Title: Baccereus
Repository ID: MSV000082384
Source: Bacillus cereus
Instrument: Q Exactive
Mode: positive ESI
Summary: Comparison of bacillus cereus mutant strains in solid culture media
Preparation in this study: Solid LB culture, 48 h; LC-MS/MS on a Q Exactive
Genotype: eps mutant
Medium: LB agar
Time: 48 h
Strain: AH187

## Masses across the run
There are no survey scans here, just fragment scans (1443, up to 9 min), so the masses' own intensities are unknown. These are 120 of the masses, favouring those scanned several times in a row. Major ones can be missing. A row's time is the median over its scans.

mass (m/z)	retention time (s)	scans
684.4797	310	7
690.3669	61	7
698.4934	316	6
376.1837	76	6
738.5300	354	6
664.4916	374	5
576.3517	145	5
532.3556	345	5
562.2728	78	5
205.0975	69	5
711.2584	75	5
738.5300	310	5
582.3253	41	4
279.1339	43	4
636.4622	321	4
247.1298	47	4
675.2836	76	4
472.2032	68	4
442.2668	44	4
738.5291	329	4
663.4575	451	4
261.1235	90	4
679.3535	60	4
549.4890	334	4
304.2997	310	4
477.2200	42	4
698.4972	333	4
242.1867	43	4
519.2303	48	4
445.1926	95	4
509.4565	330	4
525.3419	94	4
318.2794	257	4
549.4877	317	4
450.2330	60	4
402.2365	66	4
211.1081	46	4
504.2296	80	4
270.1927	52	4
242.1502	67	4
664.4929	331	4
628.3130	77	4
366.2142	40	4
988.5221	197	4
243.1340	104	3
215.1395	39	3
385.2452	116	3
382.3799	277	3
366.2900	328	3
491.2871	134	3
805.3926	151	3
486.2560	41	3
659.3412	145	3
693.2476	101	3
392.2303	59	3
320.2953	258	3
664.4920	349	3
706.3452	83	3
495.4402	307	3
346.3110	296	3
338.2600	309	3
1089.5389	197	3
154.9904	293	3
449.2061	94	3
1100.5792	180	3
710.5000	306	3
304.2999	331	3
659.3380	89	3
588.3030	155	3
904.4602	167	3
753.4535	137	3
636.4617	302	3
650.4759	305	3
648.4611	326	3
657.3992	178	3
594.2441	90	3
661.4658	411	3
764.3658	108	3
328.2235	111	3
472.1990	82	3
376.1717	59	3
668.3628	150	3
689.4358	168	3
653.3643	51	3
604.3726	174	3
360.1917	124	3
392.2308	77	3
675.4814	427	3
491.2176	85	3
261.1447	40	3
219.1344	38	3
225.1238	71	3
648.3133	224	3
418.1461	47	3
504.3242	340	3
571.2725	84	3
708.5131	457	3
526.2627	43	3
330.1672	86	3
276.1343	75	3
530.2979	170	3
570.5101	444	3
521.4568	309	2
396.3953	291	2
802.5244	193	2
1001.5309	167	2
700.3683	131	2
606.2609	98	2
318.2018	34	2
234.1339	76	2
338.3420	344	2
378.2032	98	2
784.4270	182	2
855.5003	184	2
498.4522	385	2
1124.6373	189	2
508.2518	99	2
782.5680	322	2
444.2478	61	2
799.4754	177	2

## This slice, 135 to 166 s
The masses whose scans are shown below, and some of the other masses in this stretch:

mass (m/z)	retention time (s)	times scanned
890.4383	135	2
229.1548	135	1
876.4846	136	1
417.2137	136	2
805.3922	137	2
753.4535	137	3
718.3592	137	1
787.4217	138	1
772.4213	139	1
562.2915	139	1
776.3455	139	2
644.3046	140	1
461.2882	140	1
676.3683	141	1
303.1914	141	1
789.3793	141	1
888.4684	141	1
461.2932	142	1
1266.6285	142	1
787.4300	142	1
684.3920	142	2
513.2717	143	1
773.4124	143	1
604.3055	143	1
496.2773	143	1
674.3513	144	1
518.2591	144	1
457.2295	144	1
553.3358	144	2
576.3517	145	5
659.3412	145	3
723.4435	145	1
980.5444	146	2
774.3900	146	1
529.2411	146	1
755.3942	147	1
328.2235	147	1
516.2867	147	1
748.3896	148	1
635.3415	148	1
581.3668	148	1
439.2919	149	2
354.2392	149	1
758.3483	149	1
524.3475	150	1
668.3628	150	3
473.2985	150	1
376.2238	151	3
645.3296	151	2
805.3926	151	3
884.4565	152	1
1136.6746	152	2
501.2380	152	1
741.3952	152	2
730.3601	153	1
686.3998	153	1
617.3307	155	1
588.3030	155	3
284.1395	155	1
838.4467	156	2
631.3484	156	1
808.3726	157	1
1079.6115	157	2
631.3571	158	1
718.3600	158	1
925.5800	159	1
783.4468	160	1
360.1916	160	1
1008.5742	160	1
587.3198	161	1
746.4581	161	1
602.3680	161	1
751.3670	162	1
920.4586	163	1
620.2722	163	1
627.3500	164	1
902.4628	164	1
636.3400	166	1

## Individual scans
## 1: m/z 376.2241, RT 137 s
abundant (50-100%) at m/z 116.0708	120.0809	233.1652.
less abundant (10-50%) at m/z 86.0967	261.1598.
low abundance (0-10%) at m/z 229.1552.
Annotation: Tentatively Leu-Phe-Pro, CC(C)CC(N)C(=O)NC(Cc1ccccc1)C(=O)N1CCCC1C(=O)O or a related isomer (C20H29N3O4, [M+H]+). Confidence 0.52. Likely class: Carboxylic acids and derivatives.
Peak formulas, by exact mass:
86.0967 C5H12N+
116.0708 C5H10NO2+
120.0809 C8H10N+
233.1652 C14H21N2O+
261.1598 C15H21N2O2+
Ranked candidates for C20H29N3O4 [M+H]+:
Leu-Phe-Pro, CC(C)CC(N)C(=O)NC(Cc1ccccc1)C(=O)N1CCCC1C(=O)O: 25%
Ile-Phe-Pro, CCC(C)C(N)C(=O)NC(Cc1ccccc1)C(=O)N1CCCC1C(=O)O: 9%
Phe-Leu-Pro, CC(C)CC(NC(=O)C(N)Cc1ccccc1)C(=O)N1CCCC1C(=O)O: 4%
Phe-Ile-Pro, CCC(C)C(NC(=O)C(N)Cc1ccccc1)C(=O)N1CCCC1C(=O)O: 4%
none of these: 58%

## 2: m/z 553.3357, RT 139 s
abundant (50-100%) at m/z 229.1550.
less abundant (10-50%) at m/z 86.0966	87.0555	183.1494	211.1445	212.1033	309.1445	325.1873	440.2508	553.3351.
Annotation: Ion C26H45N6O7+, likely [M+H]+ of C26H44N6O7; structure open. Confidence 0.98.
Peak formulas, by exact mass:
86.0966 C5H12N+
87.0555 C3H7N2O+
183.1494 C10H19N2O+
211.1445 C11H19N2O2+
212.1033 C9H14N3O3+
229.1550 C11H21N2O3+
309.1445 C15H21N2O5+
325.1873 C15H25N4O4+
440.2508 C20H34N5O6+
553.3351 precursor

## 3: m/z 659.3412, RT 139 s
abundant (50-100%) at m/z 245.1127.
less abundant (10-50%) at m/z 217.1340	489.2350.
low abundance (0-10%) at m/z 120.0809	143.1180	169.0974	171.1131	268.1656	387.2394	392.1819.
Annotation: Likely CC(NC(=O)C(N)C(C)C)C(=O)N1CCCC1C(=O)NC(Cc1ccccc1)C(=O)N1CCCC1C(=O)NC(CCC(=O)O)C(=O)O or a close isomer (C32H46N6O9, [M+H]+). Confidence 0.79.
Peak formulas, by exact mass:
120.0809 C8H10N+
217.1340 C13H17N2O+
245.1127 C10H17N2O5+
268.1656 C13H22N3O3+
489.2350 C24H33N4O7+

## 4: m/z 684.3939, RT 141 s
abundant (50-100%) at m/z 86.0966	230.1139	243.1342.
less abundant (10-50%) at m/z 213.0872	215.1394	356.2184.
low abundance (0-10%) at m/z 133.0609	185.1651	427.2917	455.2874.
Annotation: Ion C31H54N7O10+, likely [M+H]+ of C31H53N7O10; structure open. Confidence 0.97. Likely class: Carboxylic acids and derivatives.
Peak formulas, by exact mass:
86.0966 C5H12N+
133.0609 C4H9N2O3+
185.1651 C10H21N2O+
213.0872 C9H13N2O4+
215.1394 C10H19N2O3+
230.1139 C9H16N3O4+
243.1342 C11H19N2O4+

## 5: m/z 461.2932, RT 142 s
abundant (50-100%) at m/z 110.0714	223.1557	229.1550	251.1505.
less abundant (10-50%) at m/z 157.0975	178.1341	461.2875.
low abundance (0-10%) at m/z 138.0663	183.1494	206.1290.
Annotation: Small ions: 157.0975 C7H13N2O2+, 138.0663 C6H8N3O+, 110.0714 C5H8N3+. Often a marker: 110.0714 (histidine immonium); isomers are possible.

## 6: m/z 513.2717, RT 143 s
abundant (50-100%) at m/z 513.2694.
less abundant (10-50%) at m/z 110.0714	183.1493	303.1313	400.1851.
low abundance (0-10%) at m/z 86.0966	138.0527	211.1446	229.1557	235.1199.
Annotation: Small ions: 110.0714 C5H8N3+, 86.0966 C5H12N+. Often a marker: 110.0714 (histidine immonium), 86.0966 (leucine or isoleucine immonium); isomers are possible.

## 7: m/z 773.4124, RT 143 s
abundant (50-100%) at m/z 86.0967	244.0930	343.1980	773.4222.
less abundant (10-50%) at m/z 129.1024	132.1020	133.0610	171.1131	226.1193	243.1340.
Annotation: Small ions: 171.1131 C8H15N2O2+, 132.1020 C6H14NO2+, 129.1024 C6H13N2O+, 86.0967 C5H12N+. Often a marker: 86.0967 (leucine or isoleucine immonium); isomers are possible.

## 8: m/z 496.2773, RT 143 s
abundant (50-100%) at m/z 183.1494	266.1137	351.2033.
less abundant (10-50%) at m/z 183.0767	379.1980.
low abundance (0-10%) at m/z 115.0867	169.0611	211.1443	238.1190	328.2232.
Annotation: Ion C23H38N5O7+, likely [M+H]+ of C23H37N5O7; structure open. Confidence 0.98.
Peak formulas, by exact mass:
115.0867 C5H11N2O+
169.0611 C7H9N2O3+
183.0767 C8H11N2O3+
183.1494 C10H19N2O+
211.1443 C11H19N2O2+
238.1190 C11H16N3O3+
266.1137 C12H16N3O4+
328.2232 C16H30N3O4+
351.2033 C17H27N4O4+
379.1980 C18H27N4O5+
Ranked candidates for C23H37N5O7 [M+H]+:
CCC(C)C(NC(=O)C1CCCN1C(=O)CNC(=O)C1CCC(=O)N1)C(=O)NC(C(=O)O)C(C)C (in silico): 15%
CC(C)CC(NC(=O)C1CCCN1C(=O)CNC(=O)C1CCC(=O)N1)C(=O)NC(C(=O)O)C(C)C (in silico): 4%
none of these: 81%

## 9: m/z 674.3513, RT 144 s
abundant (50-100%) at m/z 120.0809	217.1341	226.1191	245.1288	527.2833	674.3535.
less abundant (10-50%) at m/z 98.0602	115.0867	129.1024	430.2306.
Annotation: Likely CC(C)C(NC(=O)C(CO)NC(=O)C(CCC(N)=O)NC(=O)C1CCCN1C(=O)C1CCCN1C(=O)C(N)Cc1ccccc1)C(=O)O or a close isomer (C32H47N7O9, [M+H]+). Confidence 0.74.
Peak formulas, by exact mass:
98.0602 C5H8NO+
115.0867 C5H11N2O+
120.0809 C8H10N+
129.1024 C6H13N2O+
217.1341 C13H17N2O+
226.1191 C10H16N3O3+
245.1288 C14H17N2O2+
430.2306 C18H32N5O7+
527.2833 C23H39N6O8+
674.3535 precursor

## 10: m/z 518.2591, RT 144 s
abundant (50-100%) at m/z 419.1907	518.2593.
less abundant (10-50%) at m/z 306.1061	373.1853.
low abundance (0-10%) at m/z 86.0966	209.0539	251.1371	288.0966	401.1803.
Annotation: Comes out with scan 8, and together they fit one molecule, C23H37N5O7, as [M+H]+ there and [M+Na]+ here. That would make the ion C23H37N5NaO7+.
Peak formulas, by exact mass:
209.0539 C7H10N2NaO4+
306.1061 C12H17N3NaO5+
373.1853 C17H26N4NaO4+
401.1803 C18H26N4NaO5+
419.1907 C18H28N4NaO6+
518.2593 precursor
Ranked candidates for C23H37N5O7 [M+Na]+:
CCC(C)C(NC(=O)C1CCCN1C(=O)CNC(=O)C1CCC(=O)N1)C(=O)NC(C(=O)O)C(C)C (in silico): 15%
CC(C)CC(NC(=O)C1CCCN1C(=O)CNC(=O)C1CCC(=O)N1)C(=O)NC(C(=O)O)C(C)C (in silico): 7%
none of these: 78%

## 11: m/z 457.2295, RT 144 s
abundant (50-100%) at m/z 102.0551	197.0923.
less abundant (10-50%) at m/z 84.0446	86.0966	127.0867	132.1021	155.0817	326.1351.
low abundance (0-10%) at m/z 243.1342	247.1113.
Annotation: Ion C20H33N4O8+, likely [M+H]+ of C20H32N4O8; structure open. Confidence 0.91.
Peak formulas, by exact mass:
84.0446 C4H6NO+
86.0966 C5H12N+
102.0551 C4H8NO2+
127.0867 C6H11N2O+
132.1021 C6H14NO2+
155.0817 C7H11N2O2+
197.0923 C9H13N2O3+
243.1342 C11H19N2O4+
247.1113 C18H15O+
326.1351 C14H20N3O6+

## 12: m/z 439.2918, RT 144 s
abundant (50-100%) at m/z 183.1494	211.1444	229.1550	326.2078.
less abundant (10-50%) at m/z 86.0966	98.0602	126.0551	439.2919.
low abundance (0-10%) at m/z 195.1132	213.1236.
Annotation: Ion C22H39N4O5+, likely [M+H]+ of C22H38N4O5; structure open. Confidence 0.98.
Peak formulas, by exact mass:
86.0966 C5H12N+
98.0602 C5H8NO+
126.0551 C6H8NO2+
183.1494 C10H19N2O+
195.1132 C10H15N2O2+
211.1444 C11H19N2O2+
229.1550 C11H21N2O3+
326.2078 C16H28N3O4+
439.2919 precursor
Ranked candidates for C22H38N4O5 [M+H]+:
CC(C)CC(N)C(=O)N1CCCC1C(=O)N1CCCC1C(=O)NC(CC(C)C)C(=O)O: 13%
CCC(C)C(N)C(=O)N1CCCC1C(=O)N1CCCC1C(=O)NC(CC(C)C)C(=O)O (in silico): 6%
CCC(C)C(N)C(=O)N1CCCC1C(=O)N1CCCC1C(=O)NC(C(=O)O)C(C)CC (in silico): 5%
CCC(C)C(NC(=O)C1CCCN1C(=O)C1CCCN1C(=O)C(N)CC(C)C)C(=O)O (in silico): 4%
none of these: 72%

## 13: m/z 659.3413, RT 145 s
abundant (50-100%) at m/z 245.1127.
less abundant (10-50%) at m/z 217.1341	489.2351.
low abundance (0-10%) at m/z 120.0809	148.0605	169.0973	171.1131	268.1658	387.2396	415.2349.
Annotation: Likely CC(NC(=O)C(N)C(C)C)C(=O)N1CCCC1C(=O)NC(Cc1ccccc1)C(=O)N1CCCC1C(=O)NC(CCC(=O)O)C(=O)O or a close isomer (C32H46N6O9, [M+H]+). Confidence 0.79.
Peak formulas, by exact mass:
120.0809 C8H10N+
171.1131 C8H15N2O2+
217.1341 C13H17N2O+
245.1127 C10H17N2O5+
268.1658 C13H22N3O3+
489.2351 C24H33N4O7+

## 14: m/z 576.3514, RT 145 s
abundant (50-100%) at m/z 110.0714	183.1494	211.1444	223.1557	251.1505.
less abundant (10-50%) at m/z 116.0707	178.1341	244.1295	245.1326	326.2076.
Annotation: Ion C28H46N7O6+, likely [M+H]+ of C28H45N7O6; structure open. Confidence 0.97.
Peak formulas, by exact mass:
110.0714 C5H8N3+
116.0707 C5H10NO2+
178.1341 C10H16N3+
183.1494 C10H19N2O+
211.1444 C11H19N2O2+
223.1557 C11H19N4O+
244.1295 C10H18N3O4+
245.1326 C19H17+
251.1505 C12H19N4O2+
326.2076 C16H28N3O4+

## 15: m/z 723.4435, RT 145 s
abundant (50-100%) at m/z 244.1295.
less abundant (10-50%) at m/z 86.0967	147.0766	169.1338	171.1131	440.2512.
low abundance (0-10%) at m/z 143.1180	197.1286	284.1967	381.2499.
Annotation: Ion C34H59N8O9+, likely [M+H]+ of C34H58N8O9; structure open. Confidence 0.95.
Peak formulas, by exact mass:
86.0967 C5H12N+
143.1180 C7H15N2O+
147.0766 C5H11N2O3+
169.1338 C9H17N2O+
171.1131 C8H15N2O2+
197.1286 C10H17N2O2+
244.1295 C10H18N3O4+
284.1967 C14H26N3O3+
440.2512 C20H34N5O6+

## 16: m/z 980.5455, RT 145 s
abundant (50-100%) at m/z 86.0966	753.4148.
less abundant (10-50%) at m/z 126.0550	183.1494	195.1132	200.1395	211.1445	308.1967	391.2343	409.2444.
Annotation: Small ions: 126.0550 C6H8NO2+, 86.0966 C5H12N+. Often a marker: 86.0966 (leucine or isoleucine immonium); isomers are possible.

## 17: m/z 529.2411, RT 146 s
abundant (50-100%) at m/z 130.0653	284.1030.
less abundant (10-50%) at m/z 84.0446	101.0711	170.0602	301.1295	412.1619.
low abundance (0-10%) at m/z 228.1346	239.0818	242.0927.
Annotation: Ion C25H33N6O7+, likely [M+H]+ of C25H32N6O7; structure open. Confidence 0.94.
Peak formulas, by exact mass:
84.0446 C4H6NO+
101.0711 C4H9N2O+
130.0653 C9H8N+
170.0602 C11H8NO+
228.1346 C10H18N3O3+
239.0818 C14H11N2O2+
242.0927 C13H12N3O2+
284.1030 C15H14N3O3+
412.1619 C20H22N5O5+

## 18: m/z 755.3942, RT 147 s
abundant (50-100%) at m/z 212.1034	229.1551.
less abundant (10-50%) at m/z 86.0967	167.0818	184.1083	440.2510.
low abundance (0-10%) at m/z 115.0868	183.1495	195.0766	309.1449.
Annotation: Ion C33H55N8O12+, likely [M+H]+ of C33H54N8O12; structure open. Confidence 0.94.
Peak formulas, by exact mass:
86.0967 C5H12N+
115.0868 C5H11N2O+
167.0818 C8H11N2O2+
184.1083 C8H14N3O2+
195.0766 C9H11N2O3+
212.1034 C9H14N3O3+
229.1551 C11H21N2O3+

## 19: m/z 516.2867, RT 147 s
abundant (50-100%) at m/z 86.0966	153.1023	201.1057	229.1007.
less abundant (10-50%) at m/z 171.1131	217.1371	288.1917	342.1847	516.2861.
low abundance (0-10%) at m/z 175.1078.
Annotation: Ion C23H42N5O6S+, likely [M+H]+ of C23H41N5O6S; structure open. Confidence 1.00.
Peak formulas, by exact mass:
86.0966 C5H12N+
153.1023 C8H13N2O+
171.1131 C8H15N2O2+
175.1078 C7H15N2O3+
201.1057 C9H17N2OS+
217.1371 C10H21N2OS+
288.1917 C13H26N3O4+
342.1847 C16H28N3O3S+
516.2861 precursor
Ranked candidates for C23H41N5O6S [M+H]+:
CSCCC(NC(=O)C1CCCN1)C(=O)NC(CC(C)C)C(=O)NCC(=O)NC(C(=O)O)C(C)C (in silico): 16%
none of these: 84%

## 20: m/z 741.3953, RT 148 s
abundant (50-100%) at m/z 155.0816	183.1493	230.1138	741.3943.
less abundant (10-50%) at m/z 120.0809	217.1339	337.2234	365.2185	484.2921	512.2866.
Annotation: Ion C36H53N8O9+, likely [M+H]+ of C36H52N8O9; structure open. Confidence 0.85.
Peak formulas, by exact mass:
120.0809 C8H10N+
155.0816 C7H11N2O2+
183.1493 C10H19N2O+
217.1339 C13H17N2O+
230.1138 C9H16N3O4+
741.3943 precursor
Ranked candidates for C36H52N8O9 [M+H]+:
CCC(C)C(NC(=O)C1CCCN1C(=O)CNC(=O)C1CCCN1C(=O)C(N)Cc1ccccc1)C(=O)N1CCCC1C(=O)NC(CC(N)=O)C(=O)O: 47%
none of these: 53%

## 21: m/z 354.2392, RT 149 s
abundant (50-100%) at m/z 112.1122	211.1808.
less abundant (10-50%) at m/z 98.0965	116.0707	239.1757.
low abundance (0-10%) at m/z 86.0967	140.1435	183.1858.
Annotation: Ion C18H32N3O4+, likely [M+H]+ of C18H31N3O4; structure open. Confidence 0.96.
Peak formulas, by exact mass:
98.0965 C6H12N+
112.1122 C7H14N+
116.0707 C5H10NO2+
183.1858 C11H23N2+
211.1808 C12H23N2O+
239.1757 C13H23N2O2+

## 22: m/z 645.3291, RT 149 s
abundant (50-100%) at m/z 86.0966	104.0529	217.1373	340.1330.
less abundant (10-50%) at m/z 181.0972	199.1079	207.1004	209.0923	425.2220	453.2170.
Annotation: Ion C28H49N6O9S+, likely [M+H]+ of C28H48N6O9S; structure open. Confidence 0.94.
Peak formulas, by exact mass:
86.0966 C5H12N+
104.0529 C4H10NS+
181.0972 C9H13N2O2+
199.1079 C9H15N2O3+
207.1004 C10H13N3O2+•
209.0923 C10H13N2O3+
217.1373 C10H21N2OS+

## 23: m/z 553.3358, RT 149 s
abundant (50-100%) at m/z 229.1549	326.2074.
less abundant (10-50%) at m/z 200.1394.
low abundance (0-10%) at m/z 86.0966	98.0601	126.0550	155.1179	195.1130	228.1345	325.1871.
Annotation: Tentatively CCC(C)C(NC(=O)C(N)CC(N)=O)C(=O)N1CCCC1C(=O)N1CCCC1C(=O)NC(CC(C)C)C(=O)O or a related isomer (C26H44N6O7, [M+H]+). Confidence 0.53.
Peak formulas, by exact mass:
86.0966 C5H12N+
126.0550 C6H8NO2+
200.1394 C9H18N3O2+
228.1345 C10H18N3O3+
229.1549 C11H21N2O3+
326.2074 C16H28N3O4+

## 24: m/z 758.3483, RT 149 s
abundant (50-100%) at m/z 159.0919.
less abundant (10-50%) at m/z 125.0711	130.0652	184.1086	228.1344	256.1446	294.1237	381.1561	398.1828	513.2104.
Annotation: Ion C34H48N9O11+, likely [M+H]+ of C34H47N9O11; structure open. Confidence 0.98.
Peak formulas, by exact mass:
125.0711 C6H9N2O+
130.0652 C9H8N+
159.0919 C10H11N2+
184.1086 C8H14N3O2+
228.1344 C10H18N3O3+
256.1446 C15H18N3O+
294.1237 C17H16N3O2+
Ranked candidates for C34H47N9O11 [M+H]+:
CC(C)C(NC(=O)C(CCC(N)=O)NC(=O)C(CC(=O)O)NC(=O)C(Cc1c[nH]c2ccccc12)NC(=O)C1CCCN1C(=O)C(N)CC(N)=O)C(=O)O (in silico): 22%
none of these: 78%

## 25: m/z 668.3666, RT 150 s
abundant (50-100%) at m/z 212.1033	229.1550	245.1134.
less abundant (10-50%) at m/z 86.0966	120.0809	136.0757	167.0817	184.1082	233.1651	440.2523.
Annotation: Small ions: 167.0817 C8H11N2O2+, 136.0757 C8H10NO+, 120.0809 C8H10N+, 86.0966 C5H12N+. Often a marker: 136.0757 (tyrosine immonium), 120.0809 (phenylalanine immonium), 86.0966 (leucine or isoleucine immonium); isomers are possible.

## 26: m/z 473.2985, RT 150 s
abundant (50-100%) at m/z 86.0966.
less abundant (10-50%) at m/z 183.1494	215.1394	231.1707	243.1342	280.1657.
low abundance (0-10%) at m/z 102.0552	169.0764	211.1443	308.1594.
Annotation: Ion C22H41N4O7+, likely [M+H]+ of C22H40N4O7; structure open. Confidence 0.98.
Peak formulas, by exact mass:
86.0966 C5H12N+
102.0552 C4H8NO2+
169.0764 C11H9N2+
183.1494 C10H19N2O+
211.1443 C11H19N2O2+
215.1394 C10H19N2O3+
231.1707 C11H23N2O3+
243.1342 C11H19N2O4+
280.1657 C14H22N3O3+

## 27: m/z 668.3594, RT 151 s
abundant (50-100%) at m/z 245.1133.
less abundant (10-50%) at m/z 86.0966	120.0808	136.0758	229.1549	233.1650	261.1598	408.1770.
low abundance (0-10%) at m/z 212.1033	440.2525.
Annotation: Best ion formula, uncertain: C30H50N7O10+. This scan alone may not settle the call. Confidence 0.64.
Peak formulas, by exact mass:
86.0966 C5H12N+
120.0808 C8H10N+
136.0758 C8H10NO+
212.1033 C9H14N3O3+
229.1549 C11H21N2O3+
233.1650 C14H21N2O+
245.1133 C10H17N2O5+
261.1598 C15H21N2O2+
408.1770 C19H26N3O7+

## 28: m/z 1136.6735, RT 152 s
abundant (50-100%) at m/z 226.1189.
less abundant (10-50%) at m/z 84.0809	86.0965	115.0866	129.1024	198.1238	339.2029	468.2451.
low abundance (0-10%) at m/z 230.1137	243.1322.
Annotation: Small ions: 129.1024 C6H13N2O+, 115.0866 C5H11N2O+, 86.0965 C5H12N+, 84.0809 C5H10N+. Often a marker: 84.0809 (lysine or pipecolate immonium); isomers are possible.

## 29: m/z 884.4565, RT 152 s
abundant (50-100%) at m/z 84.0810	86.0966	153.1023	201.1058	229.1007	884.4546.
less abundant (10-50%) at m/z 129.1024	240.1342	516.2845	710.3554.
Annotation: Small ions: 153.1023 C8H13N2O+, 129.1024 C6H13N2O+, 86.0966 C5H12N+, 84.0810 C5H10N+. Often a marker: 86.0966 (leucine or isoleucine immonium), 84.0810 (lysine or pipecolate immonium); isomers are possible.

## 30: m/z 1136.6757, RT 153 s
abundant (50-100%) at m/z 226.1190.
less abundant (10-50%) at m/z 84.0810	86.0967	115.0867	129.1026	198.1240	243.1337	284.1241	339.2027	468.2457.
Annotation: Small ions: 129.1026 C6H13N2O+, 115.0867 C5H11N2O+, 86.0967 C5H12N+, 84.0810 C5H10N+. Often a marker: 84.0810 (lysine or pipecolate immonium); isomers are possible.

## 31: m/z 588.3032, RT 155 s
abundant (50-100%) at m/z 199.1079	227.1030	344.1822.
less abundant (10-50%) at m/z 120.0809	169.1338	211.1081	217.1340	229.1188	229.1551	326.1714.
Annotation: Ion C29H42N5O8+, likely [M+H]+ of C29H41N5O8; structure open. Confidence 0.78.
Peak formulas, by exact mass:
120.0809 C8H10N+
169.1338 C9H17N2O+
199.1079 C9H15N2O3+
211.1081 C10H15N2O3+
217.1340 C13H17N2O+
227.1030 C10H15N2O4+
229.1188 C10H17N2O4+
229.1551 C11H21N2O3+
326.1714 C15H24N3O5+
344.1822 C15H26N3O6+
Ranked candidates for C29H41N5O8 [M+H]+:
CC(C)C(NC(=O)C(CCC(=O)O)NC(=O)C1CCCN1C(=O)C(Cc1ccccc1)NC(=O)C1CCCN1)C(=O)O (in silico): 22%
none of these: 78%

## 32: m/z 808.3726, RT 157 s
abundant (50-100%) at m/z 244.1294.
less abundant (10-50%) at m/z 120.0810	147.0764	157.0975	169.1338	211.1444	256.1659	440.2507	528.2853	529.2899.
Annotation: Small ions: 169.1338 C9H17N2O+, 157.0975 C7H13N2O2+, 147.0764 C5H11N2O3+, 120.0810 C8H10N+. Often a marker: 120.0810 (phenylalanine immonium); isomers are possible.

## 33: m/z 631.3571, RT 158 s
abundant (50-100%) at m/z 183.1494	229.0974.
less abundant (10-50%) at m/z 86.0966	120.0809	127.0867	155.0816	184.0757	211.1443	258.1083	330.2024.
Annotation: Small ions: 155.0816 C7H11N2O2+, 127.0867 C6H11N2O+, 120.0809 C8H10N+, 86.0966 C5H12N+.

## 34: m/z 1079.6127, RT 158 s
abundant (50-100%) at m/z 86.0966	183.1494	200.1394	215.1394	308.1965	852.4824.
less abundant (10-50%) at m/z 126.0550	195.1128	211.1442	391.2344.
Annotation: Tentatively CCC(C)C(NC(=O)C(N)CC(N)=O)C(=O)N1CCCC1C(=O)N1CCCC1C(=O)NC(CC(C)C)C(=O)NC(C(=O)NC(CCC(N)=O)C(=O)NC(C(=O)N1CCCC1C(=O)NC(C(=O)O)C(C)C)C(C)O)C(C)O or a related isomer (C49H82N12O15, [M+H]+). Confidence 0.51.
Peak formulas, by exact mass:
86.0966 C5H12N+
126.0550 C6H8NO2+
183.1494 C10H19N2O+
195.1128 C10H15N2O2+
200.1394 C9H18N3O2+
211.1442 C11H19N2O2+
215.1394 C10H19N2O3+
308.1965 C16H26N3O3+
Ranked candidates for C49H82N12O15 [M+H]+:
CCC(C)C(NC(=O)C(N)CC(N)=O)C(=O)N1CCCC1C(=O)N1CCCC1C(=O)NC(CC(C)C)C(=O)NC(C(=O)NC(CCC(N)=O)C(=O)NC(C(=O)N1CCCC1C(=O)NC(C(=O)O)C(C)C)C(C)O)C(C)O: 29%
none of these: 71%

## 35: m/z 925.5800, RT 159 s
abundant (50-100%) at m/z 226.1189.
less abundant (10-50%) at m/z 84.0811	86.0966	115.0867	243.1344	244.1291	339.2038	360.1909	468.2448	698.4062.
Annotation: Small ions: 115.0867 C5H11N2O+, 86.0966 C5H12N+, 84.0811 C5H10N+. Often a marker: 86.0966 (leucine or isoleucine immonium), 84.0811 (lysine or pipecolate immonium); isomers are possible.

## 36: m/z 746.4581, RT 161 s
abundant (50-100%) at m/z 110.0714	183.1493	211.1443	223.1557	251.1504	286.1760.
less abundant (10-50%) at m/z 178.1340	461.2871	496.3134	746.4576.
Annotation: Best ion formula, uncertain: C36H60N9O8+. Confidence 0.58.
Peak formulas, by exact mass:
110.0714 C5H8N3+
178.1340 C10H16N3+
183.1493 C10H19N2O+
211.1443 C11H19N2O2+
223.1557 C11H19N4O+
251.1504 C12H19N4O2+
286.1760 C13H24N3O4+
746.4576 precursor

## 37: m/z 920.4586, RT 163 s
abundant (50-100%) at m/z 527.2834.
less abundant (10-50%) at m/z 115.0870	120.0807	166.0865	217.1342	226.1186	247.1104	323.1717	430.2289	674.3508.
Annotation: Small ions: 120.0807 C8H10N+, 115.0870 C5H11N2O+. Often a marker: 120.0807 (phenylalanine immonium); isomers are possible.

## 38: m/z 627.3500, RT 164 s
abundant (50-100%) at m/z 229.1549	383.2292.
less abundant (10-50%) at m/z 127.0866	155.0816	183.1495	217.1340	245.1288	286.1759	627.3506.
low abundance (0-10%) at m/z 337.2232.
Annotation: Likely Isoleucine, L-prolyl-phenylalanyl-prolylglycyl-prolyl-, CCC(C)C(NC(=O)C1CCCN1C(=O)CNC(=O)C1CCCN1C(=O)C(Cc1ccccc1)NC(=O)C1CCCN1)C(=O)O or a close isomer (C32H46N6O7, [M+H]+). Confidence 0.72. Likely class: Polypeptides.
Peak formulas, by exact mass:
127.0866 C6H11N2O+
155.0816 C7H11N2O2+
183.1495 C10H19N2O+
217.1340 C13H17N2O+
229.1549 C11H21N2O3+
245.1288 C14H17N2O2+
286.1759 C13H24N3O4+
383.2292 C18H31N4O5+
627.3506 precursor

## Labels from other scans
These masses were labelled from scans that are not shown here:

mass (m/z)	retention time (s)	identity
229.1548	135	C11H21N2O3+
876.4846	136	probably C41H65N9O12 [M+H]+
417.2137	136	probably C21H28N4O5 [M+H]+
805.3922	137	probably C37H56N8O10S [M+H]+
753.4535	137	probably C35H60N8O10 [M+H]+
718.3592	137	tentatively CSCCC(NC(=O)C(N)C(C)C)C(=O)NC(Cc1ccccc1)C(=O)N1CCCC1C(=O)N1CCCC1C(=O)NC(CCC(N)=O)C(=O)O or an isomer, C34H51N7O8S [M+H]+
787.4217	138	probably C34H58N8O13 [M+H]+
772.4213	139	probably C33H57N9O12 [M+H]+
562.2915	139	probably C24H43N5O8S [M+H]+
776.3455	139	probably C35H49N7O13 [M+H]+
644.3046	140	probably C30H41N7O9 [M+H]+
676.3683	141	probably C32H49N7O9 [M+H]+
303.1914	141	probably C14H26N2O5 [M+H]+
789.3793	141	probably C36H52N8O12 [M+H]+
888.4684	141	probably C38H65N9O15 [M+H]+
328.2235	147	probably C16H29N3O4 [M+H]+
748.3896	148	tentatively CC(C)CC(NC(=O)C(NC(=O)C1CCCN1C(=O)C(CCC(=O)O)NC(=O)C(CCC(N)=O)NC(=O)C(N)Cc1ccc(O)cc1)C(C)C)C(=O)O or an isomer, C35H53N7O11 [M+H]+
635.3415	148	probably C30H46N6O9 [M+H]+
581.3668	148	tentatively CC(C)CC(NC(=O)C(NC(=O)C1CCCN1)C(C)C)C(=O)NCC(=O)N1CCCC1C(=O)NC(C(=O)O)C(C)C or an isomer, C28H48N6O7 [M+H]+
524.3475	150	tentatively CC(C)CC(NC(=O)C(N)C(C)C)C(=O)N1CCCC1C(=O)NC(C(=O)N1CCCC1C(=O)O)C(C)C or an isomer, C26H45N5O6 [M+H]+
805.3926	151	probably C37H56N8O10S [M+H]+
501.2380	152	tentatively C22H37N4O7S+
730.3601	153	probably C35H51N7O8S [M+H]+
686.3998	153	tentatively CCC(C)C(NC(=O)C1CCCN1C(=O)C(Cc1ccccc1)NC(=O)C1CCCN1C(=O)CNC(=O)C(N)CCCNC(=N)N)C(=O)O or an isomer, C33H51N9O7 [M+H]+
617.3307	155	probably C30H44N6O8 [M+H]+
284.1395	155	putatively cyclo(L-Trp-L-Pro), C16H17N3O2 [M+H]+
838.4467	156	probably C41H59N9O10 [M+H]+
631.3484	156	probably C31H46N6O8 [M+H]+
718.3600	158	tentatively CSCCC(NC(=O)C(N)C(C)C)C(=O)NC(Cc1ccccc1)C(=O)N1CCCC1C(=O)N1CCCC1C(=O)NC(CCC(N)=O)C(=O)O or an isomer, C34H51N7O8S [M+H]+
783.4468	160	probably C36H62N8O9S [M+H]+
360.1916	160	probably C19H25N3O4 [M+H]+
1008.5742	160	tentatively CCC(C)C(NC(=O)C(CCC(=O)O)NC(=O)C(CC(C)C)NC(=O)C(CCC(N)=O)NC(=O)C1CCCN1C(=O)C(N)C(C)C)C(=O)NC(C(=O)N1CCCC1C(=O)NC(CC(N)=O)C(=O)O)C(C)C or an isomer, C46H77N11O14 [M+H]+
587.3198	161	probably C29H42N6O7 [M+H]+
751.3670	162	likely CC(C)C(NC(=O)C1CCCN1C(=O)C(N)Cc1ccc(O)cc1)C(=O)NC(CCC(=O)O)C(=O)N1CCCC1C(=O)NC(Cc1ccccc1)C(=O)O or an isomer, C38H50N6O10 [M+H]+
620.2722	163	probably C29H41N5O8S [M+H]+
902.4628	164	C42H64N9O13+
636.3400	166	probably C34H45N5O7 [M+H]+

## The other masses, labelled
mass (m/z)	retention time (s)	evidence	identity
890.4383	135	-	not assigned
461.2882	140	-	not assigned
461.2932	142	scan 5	not assigned
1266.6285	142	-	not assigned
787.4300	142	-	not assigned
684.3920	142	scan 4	probably C31H53N7O10 [M+H]+
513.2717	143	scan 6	not assigned
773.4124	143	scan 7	not assigned
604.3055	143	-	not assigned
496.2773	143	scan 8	probably C23H37N5O7 [M+H]+
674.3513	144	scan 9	likely CC(C)C(NC(=O)C(CO)NC(=O)C(CCC(N)=O)NC(=O)C1CCCN1C(=O)C1CCCN1C(=O)C(N)Cc1ccccc1)C(=O)O or an isomer, C32H47N7O9 [M+H]+
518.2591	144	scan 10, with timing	probably [M+Na]+ of the molecule that gives 496.2773 (C23H37N5O7)
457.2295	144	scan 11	probably C20H32N4O8 [M+H]+
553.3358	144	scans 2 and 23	tentatively CCC(C)C(NC(=O)C(N)CC(N)=O)C(=O)N1CCCC1C(=O)N1CCCC1C(=O)NC(CC(C)C)C(=O)O or an isomer, C26H44N6O7 [M+H]+
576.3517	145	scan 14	probably C28H45N7O6 [M+H]+
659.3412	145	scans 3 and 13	likely CC(NC(=O)C(N)C(C)C)C(=O)N1CCCC1C(=O)NC(Cc1ccccc1)C(=O)N1CCCC1C(=O)NC(CCC(=O)O)C(=O)O or an isomer, C32H46N6O9 [M+H]+
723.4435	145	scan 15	probably C34H58N8O9 [M+H]+
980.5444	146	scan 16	not assigned
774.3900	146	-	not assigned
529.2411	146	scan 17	probably C25H32N6O7 [M+H]+
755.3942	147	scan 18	probably C33H54N8O12 [M+H]+
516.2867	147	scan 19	probably C23H41N5O6S [M+H]+
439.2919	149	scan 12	probably C22H38N4O5 [M+H]+
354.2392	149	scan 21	probably C18H31N3O4 [M+H]+
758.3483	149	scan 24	probably C34H47N9O11 [M+H]+
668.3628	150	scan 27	tentatively C30H50N7O10+
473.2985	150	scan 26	probably C22H40N4O7 [M+H]+
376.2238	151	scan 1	tentatively Leu-Phe-Pro or an isomer, C20H29N3O4 [M+H]+
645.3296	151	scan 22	probably C28H48N6O9S [M+H]+
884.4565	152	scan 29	not assigned
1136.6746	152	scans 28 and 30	not assigned
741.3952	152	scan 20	probably C36H52N8O9 [M+H]+
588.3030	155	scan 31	probably C29H41N5O8 [M+H]+
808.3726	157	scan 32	not assigned
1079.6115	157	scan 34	tentatively CCC(C)C(NC(=O)C(N)CC(N)=O)C(=O)N1CCCC1C(=O)N1CCCC1C(=O)NC(CC(C)C)C(=O)NC(C(=O)NC(CCC(N)=O)C(=O)NC(C(=O)N1CCCC1C(=O)NC(C(=O)O)C(C)C)C(C)O)C(C)O or an isomer, C49H82N12O15 [M+H]+
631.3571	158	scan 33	not assigned
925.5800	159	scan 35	not assigned
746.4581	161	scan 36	tentatively C36H60N9O8+
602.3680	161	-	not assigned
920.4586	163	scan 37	not assigned
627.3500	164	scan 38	likely Isoleucine, L-prolyl-phenylalanyl-prolylglycyl-prolyl- or an isomer, C32H46N6O7 [M+H]+

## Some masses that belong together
- At 143 s, 2 masses probably come from one molecule, C23H37N5O7: 496.2773 [M+H]+ and 518.2591 [M+Na]+.